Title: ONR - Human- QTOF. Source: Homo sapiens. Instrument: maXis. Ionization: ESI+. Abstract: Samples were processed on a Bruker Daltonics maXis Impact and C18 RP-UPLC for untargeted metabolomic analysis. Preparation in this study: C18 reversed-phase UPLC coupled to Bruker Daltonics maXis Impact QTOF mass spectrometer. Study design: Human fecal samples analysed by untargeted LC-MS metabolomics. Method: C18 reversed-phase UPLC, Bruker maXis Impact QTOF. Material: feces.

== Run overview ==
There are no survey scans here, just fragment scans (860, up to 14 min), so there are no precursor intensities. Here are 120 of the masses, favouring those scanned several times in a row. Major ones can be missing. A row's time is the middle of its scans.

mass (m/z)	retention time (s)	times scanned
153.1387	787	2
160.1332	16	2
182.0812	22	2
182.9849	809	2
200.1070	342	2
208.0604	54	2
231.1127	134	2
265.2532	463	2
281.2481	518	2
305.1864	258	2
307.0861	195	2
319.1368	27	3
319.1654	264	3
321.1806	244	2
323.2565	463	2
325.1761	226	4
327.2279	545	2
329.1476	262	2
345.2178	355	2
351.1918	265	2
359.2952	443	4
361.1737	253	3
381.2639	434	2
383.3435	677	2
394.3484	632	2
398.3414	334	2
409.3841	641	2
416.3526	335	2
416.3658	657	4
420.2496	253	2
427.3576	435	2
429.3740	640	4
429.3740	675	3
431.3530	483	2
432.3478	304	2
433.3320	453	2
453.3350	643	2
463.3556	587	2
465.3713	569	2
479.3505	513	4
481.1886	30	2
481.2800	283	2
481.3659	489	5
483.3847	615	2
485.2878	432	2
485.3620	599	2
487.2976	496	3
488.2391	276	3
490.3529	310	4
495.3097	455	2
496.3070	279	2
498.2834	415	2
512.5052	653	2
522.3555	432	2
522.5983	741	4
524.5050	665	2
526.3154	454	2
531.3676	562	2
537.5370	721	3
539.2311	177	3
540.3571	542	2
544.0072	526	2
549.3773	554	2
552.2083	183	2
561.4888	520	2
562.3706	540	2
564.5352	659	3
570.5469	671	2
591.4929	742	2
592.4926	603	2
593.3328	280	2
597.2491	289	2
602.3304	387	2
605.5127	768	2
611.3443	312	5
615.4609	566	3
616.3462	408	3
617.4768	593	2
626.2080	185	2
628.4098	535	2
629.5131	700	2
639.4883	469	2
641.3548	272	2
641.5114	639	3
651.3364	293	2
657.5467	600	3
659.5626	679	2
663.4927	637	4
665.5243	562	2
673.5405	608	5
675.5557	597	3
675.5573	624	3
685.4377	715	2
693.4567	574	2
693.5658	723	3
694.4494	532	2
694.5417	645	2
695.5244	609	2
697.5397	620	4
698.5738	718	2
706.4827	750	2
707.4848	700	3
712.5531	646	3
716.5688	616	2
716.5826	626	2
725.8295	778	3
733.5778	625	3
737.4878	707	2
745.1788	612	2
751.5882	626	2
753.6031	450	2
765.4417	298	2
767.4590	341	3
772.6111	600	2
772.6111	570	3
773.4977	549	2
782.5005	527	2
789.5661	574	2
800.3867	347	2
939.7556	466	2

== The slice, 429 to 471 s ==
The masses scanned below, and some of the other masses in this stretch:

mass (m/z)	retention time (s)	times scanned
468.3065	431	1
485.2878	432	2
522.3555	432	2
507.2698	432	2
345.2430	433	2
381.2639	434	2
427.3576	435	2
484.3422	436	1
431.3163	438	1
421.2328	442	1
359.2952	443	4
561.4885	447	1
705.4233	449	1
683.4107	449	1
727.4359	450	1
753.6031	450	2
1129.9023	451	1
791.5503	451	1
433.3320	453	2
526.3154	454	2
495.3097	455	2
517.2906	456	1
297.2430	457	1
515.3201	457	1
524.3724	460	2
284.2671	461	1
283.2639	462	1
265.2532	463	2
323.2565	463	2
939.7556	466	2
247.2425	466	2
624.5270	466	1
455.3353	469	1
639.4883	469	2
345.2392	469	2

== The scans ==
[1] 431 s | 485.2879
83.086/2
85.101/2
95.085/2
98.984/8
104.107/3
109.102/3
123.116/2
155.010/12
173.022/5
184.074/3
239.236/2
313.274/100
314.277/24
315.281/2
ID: Lipid LPG 16:0 (C22H45O9P, [M+H]+), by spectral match.
Annotated peaks:
- m/z 109.102 C8H13+
- m/z 155.010 C3H8O5P+
- m/z 173.022 C3H10O6P+
- m/z 239.236 C16H31O+
- m/z 313.274 C19H37O3+

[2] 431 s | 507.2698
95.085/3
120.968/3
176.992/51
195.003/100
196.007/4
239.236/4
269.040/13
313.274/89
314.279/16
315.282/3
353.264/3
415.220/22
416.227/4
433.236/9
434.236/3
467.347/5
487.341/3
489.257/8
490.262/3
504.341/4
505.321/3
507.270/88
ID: Appears at about the same time as scan 1, and the two masses fit one molecule, C22H45O9P, as [M+H]+ there and [M+Na]+ here. [M+Na]+ of LPG 16:0, C22H45O9P. (p = 0.90).
Annotated peaks:
- m/z 176.992 C3H7NaO5P+
- m/z 195.003 C3H9NaO6P+
- m/z 313.274 C19H37O3+
- m/z 433.236 C21H38O7P+
- m/z 489.257 C22H43NaO8P+
- m/z 507.270 C22H45NaO9P+ (precursor)

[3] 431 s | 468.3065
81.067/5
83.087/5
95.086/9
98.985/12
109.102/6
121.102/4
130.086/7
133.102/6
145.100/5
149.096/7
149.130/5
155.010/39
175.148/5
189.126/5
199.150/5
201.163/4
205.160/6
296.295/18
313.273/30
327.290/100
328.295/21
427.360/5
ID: Ion formula C22H47NO7P+; adduct and structure open. A better scan would help confirm this. (p = 0.90).
Annotated peaks:
- m/z 95.086 C7H11+
- m/z 98.985 H4O4P+
- m/z 109.102 C8H13+
- m/z 130.086 C6H12NO2+
- m/z 133.102 C10H13+
- m/z 149.096 C10H13O+
- m/z 155.010 C3H8O5P+
- m/z 175.148 C13H19+
- m/z 201.163 C15H21+
- m/z 205.160 C14H21O+
- m/z 296.295 C19H38NO+
- m/z 313.273 C19H37O3+
- m/z 327.290 C20H39O3+

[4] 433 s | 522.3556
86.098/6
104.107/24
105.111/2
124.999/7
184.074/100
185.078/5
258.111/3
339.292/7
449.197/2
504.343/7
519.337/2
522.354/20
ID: Level 3: LPC 18:1 | C26H52NO7P | [M+H]+.
Annotated peaks:
- m/z 104.107 C5H14NO+
- m/z 124.999 C2H6O4P+
- m/z 184.074 C5H15NO4P+
- m/z 504.343 C26H51NO6P+
- m/z 522.354 C26H53NO7P+ (precursor)

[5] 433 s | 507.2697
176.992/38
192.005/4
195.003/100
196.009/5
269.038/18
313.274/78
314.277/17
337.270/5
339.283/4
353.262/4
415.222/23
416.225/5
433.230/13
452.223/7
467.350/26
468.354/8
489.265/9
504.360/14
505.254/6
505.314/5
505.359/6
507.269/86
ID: Appears at about the same time as scan 1, and together they fit one molecule, C22H45O9P, as [M+H]+ there and [M+Na]+ here. Probably LPG 16:0, C22H45O9P, as [M+Na]+. (p = 0.80).
Annotated peaks:
- m/z 176.992 C3H7NaO5P+
- m/z 195.003 C3H9NaO6P+
- m/z 313.274 C19H37O3+
- m/z 415.222 C19H37NaO6P+
- m/z 507.269 C22H45NaO9P+ (precursor)

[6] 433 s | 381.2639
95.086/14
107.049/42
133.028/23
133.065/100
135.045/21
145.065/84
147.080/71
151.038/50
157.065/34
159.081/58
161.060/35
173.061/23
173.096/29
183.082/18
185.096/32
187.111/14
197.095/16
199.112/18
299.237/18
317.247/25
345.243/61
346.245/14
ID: Likely formula C22H36O5 ([M+H]+, ion C22H37O5+). (p = 0.99).
Annotated peaks:
- m/z 95.086 C7H11+
- m/z 107.049 C7H7O+
- m/z 133.028 C8H5O2+
- m/z 133.065 C9H9O+
- m/z 145.065 C10H9O+
- m/z 147.080 C10H11O+
- m/z 151.038 C8H7O3+
- m/z 157.065 C11H9O+
- m/z 159.081 C11H11O+
- m/z 161.060 C10H9O2+
- m/z 173.061 C11H9O2+
- m/z 173.096 C12H13O+
- m/z 183.082 C13H11O+
- m/z 185.096 C13H13O+
- m/z 187.111 C13H15O+
- m/z 199.112 C14H15O+
- m/z 299.237 C21H31O+
- m/z 317.247 C21H33O2+
- m/z 345.243 C22H33O3+
Chance of each structure for C22H36O5 [M+H]+:
- 2-(8,9-dihydroxypentadecyl)-6-hydroxybenzoic acid, CCCCCCC(O)C(O)CCCCCCCc1cccc(O)c1C(=O)O (in silico), p=8%
- 2-(7,8-dihydroxypentadecyl)-6-hydroxybenzoic acid, CCCCCCCC(O)C(O)CCCCCCc1cccc(O)c1C(=O)O, p=4%
- something else, p=88%

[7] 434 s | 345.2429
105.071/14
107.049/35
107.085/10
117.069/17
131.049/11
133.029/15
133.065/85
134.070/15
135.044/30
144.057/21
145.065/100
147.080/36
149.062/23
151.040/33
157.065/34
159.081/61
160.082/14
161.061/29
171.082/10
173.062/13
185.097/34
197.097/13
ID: Appears at about the same time as scan 6, and together they fit one molecule, C22H36O5, as [M+H]+ there and [M+H-2H2O]+ here. That would make the ion C22H33O3+.
Annotated peaks:
- m/z 105.071 C8H9+
- m/z 107.049 C7H7O+
- m/z 107.085 C8H11+
- m/z 117.069 C9H9+
- m/z 131.049 C9H7O+
- m/z 133.029 C8H5O2+
- m/z 133.065 C9H9O+
- m/z 135.044 C8H7O2+
- m/z 144.057 C10H8O+•
- m/z 145.065 C10H9O+
- m/z 147.080 C10H11O+
- m/z 151.040 C8H7O3+
- m/z 157.065 C11H9O+
- m/z 159.081 C11H11O+
- m/z 161.061 C10H9O2+
- m/z 185.097 C13H13O+
Chance of each structure for C22H32O3 [M+H]+:
- anacardic acid diene, CCCC=CCC=CCCCCCCCc1cccc(O)c1C(=O)O, p=31%
- something else, p=69%

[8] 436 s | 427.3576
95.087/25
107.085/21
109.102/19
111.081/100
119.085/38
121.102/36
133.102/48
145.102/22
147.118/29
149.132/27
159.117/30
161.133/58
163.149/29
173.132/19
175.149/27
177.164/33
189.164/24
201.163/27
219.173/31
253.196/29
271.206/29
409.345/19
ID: Ion formula C29H47O2+; adduct and structure open. (p = 1.00).
Annotated peaks:
- m/z 107.085 C8H11+
- m/z 109.102 C8H13+
- m/z 111.081 C7H11O+
- m/z 119.085 C9H11+
- m/z 121.102 C9H13+
- m/z 133.102 C10H13+
- m/z 145.102 C11H13+
- m/z 147.118 C11H15+
- m/z 149.132 C11H17+
- m/z 159.117 C12H15+
- m/z 161.133 C12H17+
- m/z 163.149 C12H19+
- m/z 173.132 C13H17+
- m/z 175.149 C13H19+
- m/z 177.164 C13H21+
- m/z 189.164 C14H21+
- m/z 201.163 C15H21+
- m/z 253.196 C19H25+
- m/z 271.206 C19H27O+
- m/z 409.345 C29H45O+

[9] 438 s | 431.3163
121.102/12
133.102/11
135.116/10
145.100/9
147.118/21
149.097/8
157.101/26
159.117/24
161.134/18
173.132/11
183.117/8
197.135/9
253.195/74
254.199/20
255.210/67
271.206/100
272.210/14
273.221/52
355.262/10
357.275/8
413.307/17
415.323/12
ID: Likely formula C27H42O4 ([M+H]+, ion C27H43O4+). (p = 0.84). Likely class: Steroids and steroid derivatives.
Annotated peaks:
- m/z 121.102 C9H13+
- m/z 135.116 C10H15+
- m/z 147.118 C11H15+
- m/z 149.097 C10H13O+
- m/z 157.101 C12H13+
- m/z 159.117 C12H15+
- m/z 173.132 C13H17+
- m/z 183.117 C14H15+
- m/z 253.195 C19H25+
- m/z 271.206 C19H27O+
- m/z 273.221 C19H29O+
- m/z 355.262 C24H35O2+
- m/z 413.307 C27H41O3+
Chance of each structure for C27H42O4 [M+H]+:
- Isonarthogenin, CC1C2C(CC3C4CC=C5CC(O)CCC5(C)C4CCC32C)OC12CCC(CO)CO2, p=5%
- CC1C2C(CC3C4CCC5CC(O)CCC5(C)C4C=CC32C)OC12CCC(C)(O)CO2, p=5%
- CC(C=O)CCC1(O)OC2CC3C4CC=C5CC(O)CCC5(C)C4CCC3(C)C2C1C, p=4%
- Nuatigenin, CC1C2C(CC3C4CC=C5CC(O)CCC5(C)C4CCC32C)OC12CCC(C)(CO)O2, p=3%
- CC(CCC1OC2CC3C4CC=C5CC(O)CCC5(C)C4CCC3(C)C2C1C)C(=O)O, p=3%
- something else, p=80%

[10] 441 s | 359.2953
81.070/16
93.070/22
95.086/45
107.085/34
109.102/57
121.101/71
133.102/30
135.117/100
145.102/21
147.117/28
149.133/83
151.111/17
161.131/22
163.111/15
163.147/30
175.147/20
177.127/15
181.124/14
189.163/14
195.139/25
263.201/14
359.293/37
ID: Tentatively Lithocholic acid, CC(CCC(=O)O)C1CCC2C3CCC4CC(O)CCC4(C)C3CCC12C (C24H40O3, [M+H-H2O]+). (p = 0.59). Likely class: Steroids and steroid derivatives.
Annotated peaks:
- m/z 81.070 C6H9+
- m/z 93.070 C7H9+
- m/z 95.086 C7H11+
- m/z 107.085 C8H11+
- m/z 109.102 C8H13+
- m/z 121.101 C9H13+
- m/z 133.102 C10H13+
- m/z 135.117 C10H15+
- m/z 145.102 C11H13+
- m/z 147.117 C11H15+
- m/z 149.133 C11H17+
- m/z 151.111 C10H15O+
- m/z 163.111 C11H15O+
- m/z 177.127 C12H17O+
- m/z 195.139 C12H19O2+
- m/z 263.201 C17H27O2+
- m/z 359.293 C24H39O2+ (precursor)
Chance of each structure for C24H40O3 [M+H-H2O]+:
- Lithocholic acid, CC(CCC(=O)O)C1CCC2C3CCC4CC(O)CCC4(C)C3CCC12C, p=59%
- CC(CCC(=O)O)C1CCC2C3CCC4CCCC(O)C4(C)C3CCC12C, p=4%
- 7alpha-Hydroxy-5beta-cholan-24-oic Acid, CC(CCC(=O)O)C1CCC2C3C(O)CC4CCCCC4(C)C3CCC12C, p=3%
- something else, p=34%

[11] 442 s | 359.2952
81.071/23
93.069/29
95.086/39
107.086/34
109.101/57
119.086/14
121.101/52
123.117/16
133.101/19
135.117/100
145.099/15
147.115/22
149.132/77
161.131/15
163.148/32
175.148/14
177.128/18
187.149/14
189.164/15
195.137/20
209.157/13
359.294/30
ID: Lithocholic acid, C24H40O3, [M+H-H2O]+, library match (level 2). SMILES CC(CCC(=O)O)C1CCC2C3CCC4CC(O)CCC4(C)C3CCC12C.
Annotated peaks:
- m/z 81.071 C6H9+
- m/z 93.069 C7H9+
- m/z 95.086 C7H11+
- m/z 107.086 C8H11+
- m/z 109.101 C8H13+
- m/z 119.086 C9H11+
- m/z 121.101 C9H13+
- m/z 123.117 C9H15+
- m/z 133.101 C10H13+
- m/z 135.117 C10H15+
- m/z 149.132 C11H17+
- m/z 163.148 C12H19+
- m/z 175.148 C13H19+
- m/z 177.128 C12H17O+
- m/z 189.164 C14H21+
- m/z 195.137 C12H19O2+
- m/z 359.294 C24H39O2+ (precursor)

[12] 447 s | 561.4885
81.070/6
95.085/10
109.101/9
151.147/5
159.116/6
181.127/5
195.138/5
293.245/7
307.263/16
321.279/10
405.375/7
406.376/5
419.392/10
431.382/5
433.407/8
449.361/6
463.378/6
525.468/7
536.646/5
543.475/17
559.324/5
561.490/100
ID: Best ion formula, uncertain: C36H65O4+. The call may need more than this one scan.

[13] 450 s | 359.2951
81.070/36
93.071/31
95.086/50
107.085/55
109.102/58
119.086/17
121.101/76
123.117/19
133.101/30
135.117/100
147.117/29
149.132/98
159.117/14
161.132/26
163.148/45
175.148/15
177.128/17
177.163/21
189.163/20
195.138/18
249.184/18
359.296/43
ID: Ion formula C24H39O2+; adduct and structure open. (p = 1.00).
Annotated peaks:
- m/z 81.070 C6H9+
- m/z 93.071 C7H9+
- m/z 95.086 C7H11+
- m/z 107.085 C8H11+
- m/z 109.102 C8H13+
- m/z 119.086 C9H11+
- m/z 121.101 C9H13+
- m/z 123.117 C9H15+
- m/z 133.101 C10H13+
- m/z 135.117 C10H15+
- m/z 147.117 C11H15+
- m/z 149.132 C11H17+
- m/z 159.117 C12H15+
- m/z 161.132 C12H17+
- m/z 163.148 C12H19+
- m/z 175.148 C13H19+
- m/z 177.128 C12H17O+
- m/z 177.163 C13H21+
- m/z 189.163 C14H21+
- m/z 195.138 C12H19O2+
- m/z 359.296 C24H39O2+ (precursor)

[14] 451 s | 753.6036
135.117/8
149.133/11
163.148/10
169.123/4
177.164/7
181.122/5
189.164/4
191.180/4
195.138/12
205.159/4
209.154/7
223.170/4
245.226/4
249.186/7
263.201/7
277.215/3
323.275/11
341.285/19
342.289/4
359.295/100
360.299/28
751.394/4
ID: Ion formula C48H81O6+; adduct and structure open. (p = 1.00).
Annotated peaks:
- m/z 135.117 C10H15+
- m/z 149.133 C11H17+
- m/z 163.148 C12H19+
- m/z 169.123 C10H17O2+
- m/z 177.164 C13H21+
- m/z 181.122 C11H17O2+
- m/z 189.164 C14H21+
- m/z 191.180 C14H23+
- m/z 195.138 C12H19O2+
- m/z 209.154 C13H21O2+
- m/z 223.170 C14H23O2+
- m/z 245.226 C18H29+
- m/z 249.186 C16H25O2+
- m/z 263.201 C17H27O2+
- m/z 323.275 C24H35+
- m/z 341.285 C24H37O+
- m/z 359.295 C24H39O2+

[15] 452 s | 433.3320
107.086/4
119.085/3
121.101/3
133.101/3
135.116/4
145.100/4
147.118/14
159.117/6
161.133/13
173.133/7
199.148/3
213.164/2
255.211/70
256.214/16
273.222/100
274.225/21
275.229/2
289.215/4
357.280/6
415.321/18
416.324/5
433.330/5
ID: Ion formula C27H45O4+; adduct and structure open. (p = 1.00).
Annotated peaks:
- m/z 147.118 C11H15+
- m/z 159.117 C12H15+
- m/z 161.133 C12H17+
- m/z 173.133 C13H17+
- m/z 255.211 C19H27+
- m/z 273.222 C19H29O+
- m/z 357.280 C24H37O2+
- m/z 415.321 C27H43O3+
- m/z 433.330 C27H45O4+ (precursor)

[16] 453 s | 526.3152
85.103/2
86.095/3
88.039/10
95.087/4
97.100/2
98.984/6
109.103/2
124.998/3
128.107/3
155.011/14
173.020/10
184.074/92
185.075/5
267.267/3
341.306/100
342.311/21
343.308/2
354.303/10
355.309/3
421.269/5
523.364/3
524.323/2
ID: A weak lead: LPS 18:0, C24H48NO9P, [M+H]+. (p = 0.56).
Annotated peaks:
- m/z 88.039 C3H6NO2+
- m/z 98.984 H4O4P+
- m/z 155.011 C3H8O5P+
- m/z 173.020 C3H10O6P+
- m/z 184.074 C5H15NO4P+
- m/z 341.306 C21H41O3+

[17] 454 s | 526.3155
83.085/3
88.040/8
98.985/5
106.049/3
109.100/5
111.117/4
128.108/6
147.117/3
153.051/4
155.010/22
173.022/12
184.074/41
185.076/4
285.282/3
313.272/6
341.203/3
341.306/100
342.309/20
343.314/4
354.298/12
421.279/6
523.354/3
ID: A weak lead: LPS 18:0, C24H48NO9P, [M+H]+. (p = 0.55).
Annotated peaks:
- m/z 88.040 C3H6NO2+
- m/z 98.985 H4O4P+
- m/z 128.108 C7H14NO+
- m/z 155.010 C3H8O5P+
- m/z 173.022 C3H10O6P+
- m/z 184.074 C5H15NO4P+
- m/z 341.306 C21H41O3+

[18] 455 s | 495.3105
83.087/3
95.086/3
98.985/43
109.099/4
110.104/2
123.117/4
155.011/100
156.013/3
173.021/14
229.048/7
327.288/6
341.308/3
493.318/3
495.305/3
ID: Likely formula C24H47O8P ([M+H]+, ion C24H48O8P+). (p = 0.96).
Annotated peaks:
- m/z 98.985 H4O4P+
- m/z 155.011 C3H8O5P+
- m/z 173.021 C3H10O6P+
- m/z 229.048 C6H14O7P+
- m/z 495.305 C24H48O8P+ (precursor)

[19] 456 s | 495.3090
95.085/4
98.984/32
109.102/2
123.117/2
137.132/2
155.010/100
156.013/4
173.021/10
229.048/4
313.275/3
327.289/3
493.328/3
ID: Likely formula C24H47O8P ([M+H]+, ion C24H48O8P+). (p = 0.97). Likely class: Glycerophospholipids.
Annotated peaks:
- m/z 98.984 H4O4P+
- m/z 155.010 C3H8O5P+
- m/z 173.021 C3H10O6P+
- m/z 229.048 C6H14O7P+

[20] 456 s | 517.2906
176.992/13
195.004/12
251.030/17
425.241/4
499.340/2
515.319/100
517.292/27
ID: Comes out with scan 18, and together they fit one molecule, C24H47O8P, as [M+H]+ there and [M+Na]+ here. That would make the ion C24H47NaO8P+.

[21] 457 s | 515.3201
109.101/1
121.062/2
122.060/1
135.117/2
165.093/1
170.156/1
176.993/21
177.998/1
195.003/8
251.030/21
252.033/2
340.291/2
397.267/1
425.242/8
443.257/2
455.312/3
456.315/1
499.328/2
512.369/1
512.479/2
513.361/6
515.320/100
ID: Low-mass fragments fit 135.117 C10H15+, 122.060 C7H8NO+, 109.101 C8H13+.

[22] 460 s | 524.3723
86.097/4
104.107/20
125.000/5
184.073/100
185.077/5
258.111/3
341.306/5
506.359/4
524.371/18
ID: Level 3: LPC 18:0 | C26H54NO7P | [M+H]+.
Annotated peaks:
- m/z 86.097 C5H12N+
- m/z 104.107 C5H14NO+
- m/z 125.000 C2H6O4P+
- m/z 184.073 C5H15NO4P+
- m/z 341.306 C21H41O3+
- m/z 524.371 C26H55NO7P+ (precursor)

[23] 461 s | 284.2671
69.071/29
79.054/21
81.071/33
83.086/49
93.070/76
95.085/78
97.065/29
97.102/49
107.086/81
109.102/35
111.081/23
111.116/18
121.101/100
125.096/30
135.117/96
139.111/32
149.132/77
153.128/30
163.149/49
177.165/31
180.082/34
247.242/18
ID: Likely formula C18H34O2 ([M+H]+, ion C18H35O2+). The selected precursor is its M+1 isotope peak. (p = 0.78)

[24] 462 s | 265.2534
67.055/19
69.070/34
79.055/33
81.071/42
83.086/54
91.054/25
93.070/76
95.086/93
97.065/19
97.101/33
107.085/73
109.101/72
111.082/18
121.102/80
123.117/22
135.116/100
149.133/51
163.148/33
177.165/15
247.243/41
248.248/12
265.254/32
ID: Ion formula C18H33O+; adduct and structure open. (p = 1.00).
Annotated peaks:
- m/z 67.055 C5H7+
- m/z 69.070 C5H9+
- m/z 79.055 C6H7+
- m/z 81.071 C6H9+
- m/z 83.086 C6H11+
- m/z 91.054 C7H7+
- m/z 93.070 C7H9+
- m/z 95.086 C7H11+
- m/z 97.065 C6H9O+
- m/z 97.101 C7H13+
- m/z 107.085 C8H11+
- m/z 109.101 C8H13+
- m/z 121.102 C9H13+
- m/z 123.117 C9H15+
- m/z 135.116 C10H15+
- m/z 149.133 C11H17+
- m/z 163.148 C12H19+
- m/z 177.165 C13H21+
- m/z 247.243 C18H31+
- m/z 265.254 C18H33O+ (precursor)

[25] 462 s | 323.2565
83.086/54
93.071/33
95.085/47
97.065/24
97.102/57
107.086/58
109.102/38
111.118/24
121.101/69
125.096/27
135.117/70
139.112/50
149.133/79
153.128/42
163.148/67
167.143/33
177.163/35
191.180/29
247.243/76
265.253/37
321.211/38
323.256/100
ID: Best ion formula, uncertain: C18H36NaO3+. (p = 0.75).
Annotated peaks:
- m/z 83.086 C6H11+
- m/z 93.071 C7H9+
- m/z 95.085 C7H11+
- m/z 97.065 C6H9O+
- m/z 97.102 C7H13+
- m/z 107.086 C8H11+
- m/z 109.102 C8H13+
- m/z 111.118 C8H15+
- m/z 121.101 C9H13+
- m/z 125.096 C8H13O+
- m/z 135.117 C10H15+
- m/z 139.112 C9H15O+
- m/z 149.133 C11H17+
- m/z 153.128 C10H17O+
- m/z 163.148 C12H19+
- m/z 167.143 C11H19O+
- m/z 247.243 C18H31+
- m/z 265.253 C18H33O+
- m/z 323.256 C18H36NaO3+ (precursor)
Chance of each structure for C18H36O3 [M+Na]+:
- 18-hydroxyoctadecanoic acid, O=C(O)CCCCCCCCCCCCCCCCCO, p=24%
- 10(S)-Hydroxyoctadecanoic acid, CCCCCCCCC(O)CCCCCCCCC(=O)O, p=11%
- 9-hydroxy-octadecanoate, CCCCCCCCCC(O)CCCCCCCC(=O)O, p=4%
- 11-Hydroxystearic acid, CCCCCCCC(O)CCCCCCCCCC(=O)O, p=4%
- something else, p=57%

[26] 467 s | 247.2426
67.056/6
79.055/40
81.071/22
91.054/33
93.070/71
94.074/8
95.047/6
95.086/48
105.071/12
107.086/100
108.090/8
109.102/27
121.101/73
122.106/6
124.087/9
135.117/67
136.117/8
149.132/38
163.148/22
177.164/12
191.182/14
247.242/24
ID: Ion formula C18H31+; adduct and structure open. (p = 1.00).
Annotated peaks:
- m/z 79.055 C6H7+
- m/z 81.071 C6H9+
- m/z 91.054 C7H7+
- m/z 93.070 C7H9+
- m/z 95.086 C7H11+
- m/z 107.086 C8H11+
- m/z 109.102 C8H13+
- m/z 121.101 C9H13+
- m/z 135.117 C10H15+
- m/z 149.132 C11H17+
- m/z 163.148 C12H19+
- m/z 177.164 C13H21+
- m/z 247.242 C18H31+ (precursor)

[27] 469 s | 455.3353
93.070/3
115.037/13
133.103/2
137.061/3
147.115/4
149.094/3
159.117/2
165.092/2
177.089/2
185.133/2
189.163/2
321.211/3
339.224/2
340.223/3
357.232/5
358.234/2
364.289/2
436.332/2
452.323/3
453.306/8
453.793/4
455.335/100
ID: Best ion formula, uncertain: C24H48NaO6+. (p = 0.63).
Annotated peaks:
- m/z 93.070 C7H9+
- m/z 115.037 C3H8NaO3+
- m/z 137.061 C8H9O2+
- m/z 149.094 C8H14NaO+
- m/z 159.117 C12H15+
- m/z 185.133 C14H17+
- m/z 189.163 C14H21+
- m/z 455.335 C24H48NaO6+ (precursor)

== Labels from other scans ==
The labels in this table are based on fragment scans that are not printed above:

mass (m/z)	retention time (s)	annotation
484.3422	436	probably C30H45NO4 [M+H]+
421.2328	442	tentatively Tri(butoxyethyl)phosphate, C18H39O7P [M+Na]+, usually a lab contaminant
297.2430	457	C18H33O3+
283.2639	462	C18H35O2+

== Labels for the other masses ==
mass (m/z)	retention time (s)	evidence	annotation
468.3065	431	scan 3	probably C22H47NO7P+
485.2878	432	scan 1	putatively LPG 16:0, C22H45O9P [M+H]+
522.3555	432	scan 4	LPC 18:1, C26H52NO7P [M+H]+
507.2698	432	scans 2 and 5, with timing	probably [M+Na]+ of the molecule that gives 485.2878 (putatively LPG 16:0)
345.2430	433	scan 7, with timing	probably [M+H-2H2O]+ of the molecule that gives 381.2639 (C22H36O5)
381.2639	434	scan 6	probably C22H36O5 [M+H]+
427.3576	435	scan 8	C29H47O2+
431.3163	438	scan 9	probably C27H42O4 [M+H]+
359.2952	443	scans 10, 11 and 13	putatively Lithocholic acid, C24H40O3 [M+H-H2O]+
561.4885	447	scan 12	tentatively C36H65O4+
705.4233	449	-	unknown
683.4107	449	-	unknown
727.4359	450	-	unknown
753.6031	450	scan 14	C48H81O6+
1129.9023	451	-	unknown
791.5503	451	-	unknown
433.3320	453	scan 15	C27H45O4+
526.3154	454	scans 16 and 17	tentatively LPS 18:0, C24H48NO9P [M+H]+
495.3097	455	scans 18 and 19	probably C24H47O8P [M+H]+
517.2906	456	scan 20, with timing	probably [M+Na]+ of the molecule that gives 495.3097 (C24H47O8P)
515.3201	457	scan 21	unknown
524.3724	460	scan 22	LPC 18:0, C26H54NO7P [M+H]+
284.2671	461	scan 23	perhaps an isotope peak of C18H35O2+
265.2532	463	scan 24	C18H33O+
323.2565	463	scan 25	tentatively C18H36NaO3+
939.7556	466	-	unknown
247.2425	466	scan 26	C18H31+
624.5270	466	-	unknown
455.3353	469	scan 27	tentatively C24H48NaO6+
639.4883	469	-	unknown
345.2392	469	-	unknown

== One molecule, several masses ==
- At 432 s, 2 masses probably come from one molecule, putatively LPG 16:0 (C22H45O9P): 485.2878 [M+H]+ and 507.2698 [M+Na]+.
- At 434 s, 2 masses probably come from one molecule, C22H36O5: 381.2639 [M+H]+ and 345.2430 [M+H-2H2O]+.
- At 455 s, 2 masses probably come from one molecule, C24H47O8P: 495.3097 [M+H]+ and 517.2906 [M+Na]+.